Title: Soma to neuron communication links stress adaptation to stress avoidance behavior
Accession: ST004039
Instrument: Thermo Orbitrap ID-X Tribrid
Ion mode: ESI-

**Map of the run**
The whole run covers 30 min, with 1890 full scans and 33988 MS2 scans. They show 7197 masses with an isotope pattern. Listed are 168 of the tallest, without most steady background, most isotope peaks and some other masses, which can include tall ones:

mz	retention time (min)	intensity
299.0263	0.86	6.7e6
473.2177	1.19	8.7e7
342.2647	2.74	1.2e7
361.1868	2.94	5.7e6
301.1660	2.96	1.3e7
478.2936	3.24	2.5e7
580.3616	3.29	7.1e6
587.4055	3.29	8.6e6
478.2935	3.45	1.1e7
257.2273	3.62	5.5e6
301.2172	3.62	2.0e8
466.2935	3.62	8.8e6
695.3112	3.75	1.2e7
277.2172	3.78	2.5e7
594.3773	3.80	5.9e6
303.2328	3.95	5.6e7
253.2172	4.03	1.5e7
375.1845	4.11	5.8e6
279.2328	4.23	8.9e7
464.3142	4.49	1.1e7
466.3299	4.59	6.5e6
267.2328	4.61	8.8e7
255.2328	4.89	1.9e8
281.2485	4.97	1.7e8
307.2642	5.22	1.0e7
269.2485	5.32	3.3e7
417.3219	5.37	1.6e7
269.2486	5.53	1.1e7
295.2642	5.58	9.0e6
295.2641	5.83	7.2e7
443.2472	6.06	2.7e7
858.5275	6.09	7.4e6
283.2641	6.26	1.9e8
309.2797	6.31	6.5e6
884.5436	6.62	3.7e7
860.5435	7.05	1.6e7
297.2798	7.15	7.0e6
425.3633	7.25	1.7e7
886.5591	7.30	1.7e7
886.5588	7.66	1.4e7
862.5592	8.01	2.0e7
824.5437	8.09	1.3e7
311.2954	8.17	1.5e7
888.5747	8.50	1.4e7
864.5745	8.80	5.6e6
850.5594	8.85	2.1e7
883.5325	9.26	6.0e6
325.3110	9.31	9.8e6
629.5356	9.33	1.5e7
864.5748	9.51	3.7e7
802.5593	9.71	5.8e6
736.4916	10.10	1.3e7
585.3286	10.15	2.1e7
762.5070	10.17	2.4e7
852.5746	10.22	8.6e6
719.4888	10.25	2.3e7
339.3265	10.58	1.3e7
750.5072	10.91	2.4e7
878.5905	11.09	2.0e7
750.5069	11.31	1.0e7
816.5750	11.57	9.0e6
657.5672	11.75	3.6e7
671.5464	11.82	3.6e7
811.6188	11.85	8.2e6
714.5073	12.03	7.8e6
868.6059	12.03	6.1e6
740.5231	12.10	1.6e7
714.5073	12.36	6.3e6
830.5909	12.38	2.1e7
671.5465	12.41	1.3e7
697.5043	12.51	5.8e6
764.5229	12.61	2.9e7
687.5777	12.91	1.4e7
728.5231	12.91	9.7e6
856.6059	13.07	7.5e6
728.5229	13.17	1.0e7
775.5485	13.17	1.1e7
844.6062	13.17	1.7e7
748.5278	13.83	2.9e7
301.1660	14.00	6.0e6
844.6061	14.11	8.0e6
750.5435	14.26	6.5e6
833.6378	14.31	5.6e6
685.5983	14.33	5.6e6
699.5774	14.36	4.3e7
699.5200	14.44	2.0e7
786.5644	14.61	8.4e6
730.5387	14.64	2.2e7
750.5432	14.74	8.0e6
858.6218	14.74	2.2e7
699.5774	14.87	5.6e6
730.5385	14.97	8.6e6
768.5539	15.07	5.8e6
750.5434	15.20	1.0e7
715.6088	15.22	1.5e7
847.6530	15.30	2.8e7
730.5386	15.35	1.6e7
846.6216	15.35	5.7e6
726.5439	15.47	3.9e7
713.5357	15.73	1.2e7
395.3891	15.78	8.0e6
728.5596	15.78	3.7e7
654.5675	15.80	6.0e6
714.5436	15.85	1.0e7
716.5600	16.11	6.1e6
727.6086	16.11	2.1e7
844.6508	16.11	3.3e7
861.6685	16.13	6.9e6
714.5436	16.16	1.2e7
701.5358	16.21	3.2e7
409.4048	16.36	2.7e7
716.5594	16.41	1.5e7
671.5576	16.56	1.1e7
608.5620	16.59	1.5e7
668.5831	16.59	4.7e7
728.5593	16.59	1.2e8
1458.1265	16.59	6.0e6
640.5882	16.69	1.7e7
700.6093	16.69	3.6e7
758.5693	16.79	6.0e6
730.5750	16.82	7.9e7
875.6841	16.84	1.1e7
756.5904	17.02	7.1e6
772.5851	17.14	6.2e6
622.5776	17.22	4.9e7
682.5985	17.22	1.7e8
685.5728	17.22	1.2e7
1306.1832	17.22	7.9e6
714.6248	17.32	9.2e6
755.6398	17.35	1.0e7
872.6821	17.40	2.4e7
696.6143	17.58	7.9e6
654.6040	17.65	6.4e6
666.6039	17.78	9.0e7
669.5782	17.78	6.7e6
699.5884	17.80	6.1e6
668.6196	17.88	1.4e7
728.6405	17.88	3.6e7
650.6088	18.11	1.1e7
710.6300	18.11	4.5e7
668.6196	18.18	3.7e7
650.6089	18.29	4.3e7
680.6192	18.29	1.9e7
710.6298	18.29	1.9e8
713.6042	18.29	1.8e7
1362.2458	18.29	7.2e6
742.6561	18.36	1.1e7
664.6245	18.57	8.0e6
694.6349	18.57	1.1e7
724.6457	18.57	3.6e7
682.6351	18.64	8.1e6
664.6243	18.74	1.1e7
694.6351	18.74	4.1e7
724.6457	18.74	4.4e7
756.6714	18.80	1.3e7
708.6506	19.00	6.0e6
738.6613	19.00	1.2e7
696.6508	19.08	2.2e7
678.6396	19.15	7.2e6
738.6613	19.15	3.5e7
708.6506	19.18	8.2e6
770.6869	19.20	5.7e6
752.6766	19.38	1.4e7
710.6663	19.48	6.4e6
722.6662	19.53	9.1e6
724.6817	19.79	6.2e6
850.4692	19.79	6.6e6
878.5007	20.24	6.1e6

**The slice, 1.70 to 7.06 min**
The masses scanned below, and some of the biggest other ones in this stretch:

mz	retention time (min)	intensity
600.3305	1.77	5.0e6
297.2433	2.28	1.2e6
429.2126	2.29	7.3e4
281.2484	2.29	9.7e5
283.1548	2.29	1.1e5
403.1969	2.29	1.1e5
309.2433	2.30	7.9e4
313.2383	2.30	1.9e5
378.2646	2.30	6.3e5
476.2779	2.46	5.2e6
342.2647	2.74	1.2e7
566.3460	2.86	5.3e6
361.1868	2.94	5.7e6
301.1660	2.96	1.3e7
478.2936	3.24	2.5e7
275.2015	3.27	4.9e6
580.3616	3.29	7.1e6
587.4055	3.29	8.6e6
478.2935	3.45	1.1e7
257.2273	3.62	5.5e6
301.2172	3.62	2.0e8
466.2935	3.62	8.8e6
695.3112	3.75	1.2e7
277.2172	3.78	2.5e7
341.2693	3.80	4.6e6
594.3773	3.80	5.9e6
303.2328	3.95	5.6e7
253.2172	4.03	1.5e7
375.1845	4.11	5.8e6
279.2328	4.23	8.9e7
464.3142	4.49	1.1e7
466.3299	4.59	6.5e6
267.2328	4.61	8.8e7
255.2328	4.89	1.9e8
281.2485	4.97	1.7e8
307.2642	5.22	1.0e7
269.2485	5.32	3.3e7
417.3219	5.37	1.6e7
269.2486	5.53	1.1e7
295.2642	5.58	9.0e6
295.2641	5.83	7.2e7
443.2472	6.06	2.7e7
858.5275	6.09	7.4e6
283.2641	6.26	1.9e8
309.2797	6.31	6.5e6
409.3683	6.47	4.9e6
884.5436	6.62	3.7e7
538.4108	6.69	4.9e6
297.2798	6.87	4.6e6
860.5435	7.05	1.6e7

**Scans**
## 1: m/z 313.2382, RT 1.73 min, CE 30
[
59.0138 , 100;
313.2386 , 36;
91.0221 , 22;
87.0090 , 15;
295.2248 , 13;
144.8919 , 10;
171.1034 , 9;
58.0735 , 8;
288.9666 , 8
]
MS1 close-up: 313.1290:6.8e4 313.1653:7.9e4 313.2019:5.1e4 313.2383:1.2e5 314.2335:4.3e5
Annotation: Composition C18H33O4-; not identified further. This scan alone may not settle the call. The spectrum may be mixed.
Annotated peaks: m/z 59.0138 C2H3O2-; m/z 87.0090 C3H3O3-; m/z 171.1034 C9H15O3-; m/z 313.2386 C18H33O4- precursor

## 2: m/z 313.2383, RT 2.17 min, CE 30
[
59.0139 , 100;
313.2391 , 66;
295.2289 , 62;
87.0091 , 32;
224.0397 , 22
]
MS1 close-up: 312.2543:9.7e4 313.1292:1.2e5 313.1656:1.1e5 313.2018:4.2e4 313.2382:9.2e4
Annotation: Composition C18H33O4-; not identified further.
Annotated peaks: m/z 59.0139 C2H3O2-; m/z 87.0091 C3H3O3-; m/z 313.2391 C18H33O4- precursor

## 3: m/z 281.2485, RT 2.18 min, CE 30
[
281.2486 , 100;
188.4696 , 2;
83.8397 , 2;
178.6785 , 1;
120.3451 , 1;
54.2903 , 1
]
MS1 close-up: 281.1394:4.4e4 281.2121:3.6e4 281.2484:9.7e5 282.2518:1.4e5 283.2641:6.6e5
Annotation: Best ion formula, uncertain: C18H33O2-. This scan alone may not settle the call.

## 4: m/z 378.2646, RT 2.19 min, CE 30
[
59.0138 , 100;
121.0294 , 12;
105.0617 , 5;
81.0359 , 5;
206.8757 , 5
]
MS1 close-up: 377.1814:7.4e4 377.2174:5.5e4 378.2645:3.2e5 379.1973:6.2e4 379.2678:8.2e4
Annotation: Likely formula C22H37NO4 ([M-H]-, ion C22H36NO4-).
Annotated peaks: m/z 59.0138 C2H3O2-; m/z 121.0294 C7H5O2-

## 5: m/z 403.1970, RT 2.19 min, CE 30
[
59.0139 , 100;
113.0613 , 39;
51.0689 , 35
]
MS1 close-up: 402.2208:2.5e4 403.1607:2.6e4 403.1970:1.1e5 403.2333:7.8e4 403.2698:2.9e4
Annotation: Best ion formula, uncertain: C19H31O9-. The spectrum may be mixed.
Annotated peaks: m/z 59.0139 C2H3O2-; m/z 113.0613 C6H9O2-

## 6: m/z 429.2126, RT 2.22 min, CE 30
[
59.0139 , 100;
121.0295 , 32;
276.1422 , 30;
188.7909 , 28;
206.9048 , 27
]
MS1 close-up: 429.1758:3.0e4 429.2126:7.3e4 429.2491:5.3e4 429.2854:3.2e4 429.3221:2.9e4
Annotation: Best ion formula, uncertain: C21H33O9-. This scan alone may not settle the call. The spectrum may be mixed.
Annotated peaks: m/z 59.0139 C2H3O2-; m/z 121.0295 C7H5O2-

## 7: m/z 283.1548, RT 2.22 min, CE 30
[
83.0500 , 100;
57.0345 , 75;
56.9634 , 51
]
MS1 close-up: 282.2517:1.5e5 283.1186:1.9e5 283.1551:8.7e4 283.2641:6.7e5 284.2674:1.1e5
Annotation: Composition C15H23O5-; not identified further.
Annotated peaks: m/z 57.0345 C3H5O-; m/z 83.0500 C5H7O-

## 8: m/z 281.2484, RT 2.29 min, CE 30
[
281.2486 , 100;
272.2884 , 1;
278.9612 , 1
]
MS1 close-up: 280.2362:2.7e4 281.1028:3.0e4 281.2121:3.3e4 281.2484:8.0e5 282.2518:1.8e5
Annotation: Best ion formula, uncertain: C18H33O2-. This scan alone may not settle the call.

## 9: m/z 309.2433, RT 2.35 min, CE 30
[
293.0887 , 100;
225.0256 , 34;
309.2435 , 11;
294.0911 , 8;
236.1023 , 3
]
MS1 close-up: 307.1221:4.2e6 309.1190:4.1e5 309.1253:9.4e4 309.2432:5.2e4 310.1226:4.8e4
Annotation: Best ion formula, uncertain: C19H33O3-. Another ion of the same compound would help confirm this. Some main peaks are unassigned, so the spectrum may be mixed. The spectrum may be mixed.

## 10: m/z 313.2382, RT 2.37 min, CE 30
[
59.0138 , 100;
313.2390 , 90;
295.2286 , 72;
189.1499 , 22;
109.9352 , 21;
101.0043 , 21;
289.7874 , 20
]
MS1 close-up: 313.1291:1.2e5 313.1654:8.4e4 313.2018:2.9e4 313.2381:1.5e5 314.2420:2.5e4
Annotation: Composition C18H33O4-; not identified further.
Annotated peaks: m/z 59.0138 C2H3O2-; m/z 189.1499 C10H21O3-; m/z 295.2286 C18H31O3-; m/z 313.2390 C18H33O4- precursor

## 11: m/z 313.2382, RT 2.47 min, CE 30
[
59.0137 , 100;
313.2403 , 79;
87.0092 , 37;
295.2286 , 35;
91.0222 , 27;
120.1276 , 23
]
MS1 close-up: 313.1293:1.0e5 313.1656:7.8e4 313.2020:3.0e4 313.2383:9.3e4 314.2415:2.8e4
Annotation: Losses from the precursor: H2O to 295.2286. Candidate ion formulas, none certain: C18H33O4- 0.97. Assuming C18H33O4-: fragments: 295.2286 C18H31O3-, 87.0092 C3H3O3-, 59.0137 C2H3O2-. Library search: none. The spectrum may be mixed.

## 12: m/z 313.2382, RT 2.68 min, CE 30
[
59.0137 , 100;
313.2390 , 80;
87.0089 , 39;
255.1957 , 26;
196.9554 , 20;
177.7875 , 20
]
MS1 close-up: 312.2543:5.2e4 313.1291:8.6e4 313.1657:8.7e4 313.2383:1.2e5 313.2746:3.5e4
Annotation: Best ion formula, uncertain: C18H33O4-. The spectrum may be mixed.
Annotated peaks: m/z 59.0137 C2H3O2-; m/z 87.0089 C3H3O3-; m/z 255.1957 C15H27O3-; m/z 313.2390 C18H33O4- precursor

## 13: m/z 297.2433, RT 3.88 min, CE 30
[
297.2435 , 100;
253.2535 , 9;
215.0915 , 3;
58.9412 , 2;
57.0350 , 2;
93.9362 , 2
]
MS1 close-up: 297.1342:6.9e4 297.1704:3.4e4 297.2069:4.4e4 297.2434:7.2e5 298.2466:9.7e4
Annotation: Likely formula C18H34O3 ([M-H]-, ion C18H33O3-).
Candidates for C18H34O3 [M-H]-, with the chance of each: 0.25 12-Oxooctadecanoic acid, CCCCCCC(=O)CCCCCCCCCCC(=O)O; 0.05 4-Oxooctadecanoic acid, CCCCCCCCCCCCCCC(=O)CCC(=O)O; 0.70 something else
Annotated peaks: m/z 57.0350 C3H5O-; m/z 253.2535 C17H33O-; m/z 297.2435 C18H33O3- precursor

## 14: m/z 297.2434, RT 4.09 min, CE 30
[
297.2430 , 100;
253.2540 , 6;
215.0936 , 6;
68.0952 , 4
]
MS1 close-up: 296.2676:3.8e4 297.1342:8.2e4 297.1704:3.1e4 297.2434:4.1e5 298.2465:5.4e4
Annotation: Likely formula C18H34O3 ([M-H]-, ion C18H33O3-).

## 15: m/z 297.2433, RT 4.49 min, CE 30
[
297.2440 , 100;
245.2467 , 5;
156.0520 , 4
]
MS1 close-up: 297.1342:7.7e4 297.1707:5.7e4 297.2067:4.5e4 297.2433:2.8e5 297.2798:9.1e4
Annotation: Best ion formula, uncertain: C18H33O3-. This scan alone may not settle the call. The spectrum may be mixed.

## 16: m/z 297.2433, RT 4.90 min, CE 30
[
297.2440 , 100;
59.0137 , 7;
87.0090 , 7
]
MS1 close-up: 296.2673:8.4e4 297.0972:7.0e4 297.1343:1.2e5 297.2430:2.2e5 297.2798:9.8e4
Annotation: Likely formula C18H34O3 ([M-H]-, ion C18H33O3-). This scan alone may not settle the call. The spectrum may be mixed.
Annotated peaks: m/z 59.0137 C2H3O2-; m/z 87.0090 C3H3O3-; m/z 297.2440 C18H33O3- precursor

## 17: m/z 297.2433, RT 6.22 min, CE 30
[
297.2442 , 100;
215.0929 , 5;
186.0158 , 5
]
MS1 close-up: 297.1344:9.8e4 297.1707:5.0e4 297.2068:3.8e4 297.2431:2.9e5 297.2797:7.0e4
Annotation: Composition C18H33O3-; not identified further. This scan alone may not settle the call.

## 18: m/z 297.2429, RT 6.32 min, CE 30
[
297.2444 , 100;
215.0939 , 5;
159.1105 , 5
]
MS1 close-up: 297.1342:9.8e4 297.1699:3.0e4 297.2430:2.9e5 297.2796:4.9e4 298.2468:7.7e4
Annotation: Best ion formula, uncertain: C18H33O3-. This scan alone may not settle the call.

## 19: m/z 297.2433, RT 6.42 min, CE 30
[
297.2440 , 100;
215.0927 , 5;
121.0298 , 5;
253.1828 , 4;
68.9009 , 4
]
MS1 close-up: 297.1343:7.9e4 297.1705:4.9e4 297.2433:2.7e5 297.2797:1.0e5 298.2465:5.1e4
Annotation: Composition C18H33O3-; not identified further. This scan alone may not settle the call. The spectrum may be mixed.

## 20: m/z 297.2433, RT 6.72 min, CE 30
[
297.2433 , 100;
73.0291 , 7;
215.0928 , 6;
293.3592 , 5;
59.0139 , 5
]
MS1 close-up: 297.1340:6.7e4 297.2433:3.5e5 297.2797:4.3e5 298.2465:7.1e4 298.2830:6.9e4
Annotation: Composition C18H33O3-; not identified further. The spectrum may be mixed.

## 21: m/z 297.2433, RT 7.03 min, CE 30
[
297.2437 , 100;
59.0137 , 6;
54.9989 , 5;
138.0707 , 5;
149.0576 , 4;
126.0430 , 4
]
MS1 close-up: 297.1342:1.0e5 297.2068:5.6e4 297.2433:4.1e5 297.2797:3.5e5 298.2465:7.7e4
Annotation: Composition C18H33O3-; not identified further. The spectrum may be mixed.

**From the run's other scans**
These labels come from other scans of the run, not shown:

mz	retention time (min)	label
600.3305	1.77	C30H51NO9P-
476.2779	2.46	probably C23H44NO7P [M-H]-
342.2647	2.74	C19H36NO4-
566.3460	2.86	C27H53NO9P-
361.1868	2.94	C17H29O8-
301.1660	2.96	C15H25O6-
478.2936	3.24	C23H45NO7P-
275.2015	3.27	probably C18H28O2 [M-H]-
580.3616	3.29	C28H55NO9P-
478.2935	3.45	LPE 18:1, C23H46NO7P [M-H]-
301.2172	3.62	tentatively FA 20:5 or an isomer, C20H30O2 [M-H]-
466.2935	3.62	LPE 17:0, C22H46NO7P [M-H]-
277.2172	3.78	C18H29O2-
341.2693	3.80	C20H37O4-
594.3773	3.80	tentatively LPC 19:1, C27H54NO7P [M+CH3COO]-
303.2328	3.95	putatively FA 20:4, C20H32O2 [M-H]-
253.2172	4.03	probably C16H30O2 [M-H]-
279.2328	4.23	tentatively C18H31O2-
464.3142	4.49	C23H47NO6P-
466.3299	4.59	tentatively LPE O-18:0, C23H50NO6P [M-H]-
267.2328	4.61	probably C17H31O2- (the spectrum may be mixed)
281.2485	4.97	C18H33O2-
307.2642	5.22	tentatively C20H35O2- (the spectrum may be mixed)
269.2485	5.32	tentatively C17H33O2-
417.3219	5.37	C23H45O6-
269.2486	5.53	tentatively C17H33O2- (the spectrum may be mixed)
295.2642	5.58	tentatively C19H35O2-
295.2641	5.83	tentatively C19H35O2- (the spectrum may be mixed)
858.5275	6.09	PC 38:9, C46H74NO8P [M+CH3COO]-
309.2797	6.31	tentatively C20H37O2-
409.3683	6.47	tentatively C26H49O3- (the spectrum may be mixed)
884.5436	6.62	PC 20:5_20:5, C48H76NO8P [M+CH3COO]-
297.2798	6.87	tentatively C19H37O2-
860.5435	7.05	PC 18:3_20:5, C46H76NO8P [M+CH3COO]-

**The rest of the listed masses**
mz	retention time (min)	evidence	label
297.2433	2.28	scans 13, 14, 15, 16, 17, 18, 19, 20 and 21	probably C18H34O3 [M-H]-
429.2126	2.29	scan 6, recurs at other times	tentatively C21H33O9- (the spectrum may be mixed) (perhaps background, or a peak's tail)
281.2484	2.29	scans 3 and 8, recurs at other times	tentatively C18H33O2- (perhaps background, or a peak's tail)
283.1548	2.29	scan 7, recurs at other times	C15H23O5- (perhaps background, or a peak's tail)
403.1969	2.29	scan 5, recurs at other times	tentatively C19H31O9- (the spectrum may be mixed) (perhaps background, or a peak's tail)
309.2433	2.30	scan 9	tentatively C19H33O3- (the spectrum may be mixed)
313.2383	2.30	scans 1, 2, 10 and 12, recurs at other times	probably C18H33O4- (the spectrum may be mixed) (perhaps background, or a peak's tail)
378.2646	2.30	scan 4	probably C22H37NO4 [M-H]-
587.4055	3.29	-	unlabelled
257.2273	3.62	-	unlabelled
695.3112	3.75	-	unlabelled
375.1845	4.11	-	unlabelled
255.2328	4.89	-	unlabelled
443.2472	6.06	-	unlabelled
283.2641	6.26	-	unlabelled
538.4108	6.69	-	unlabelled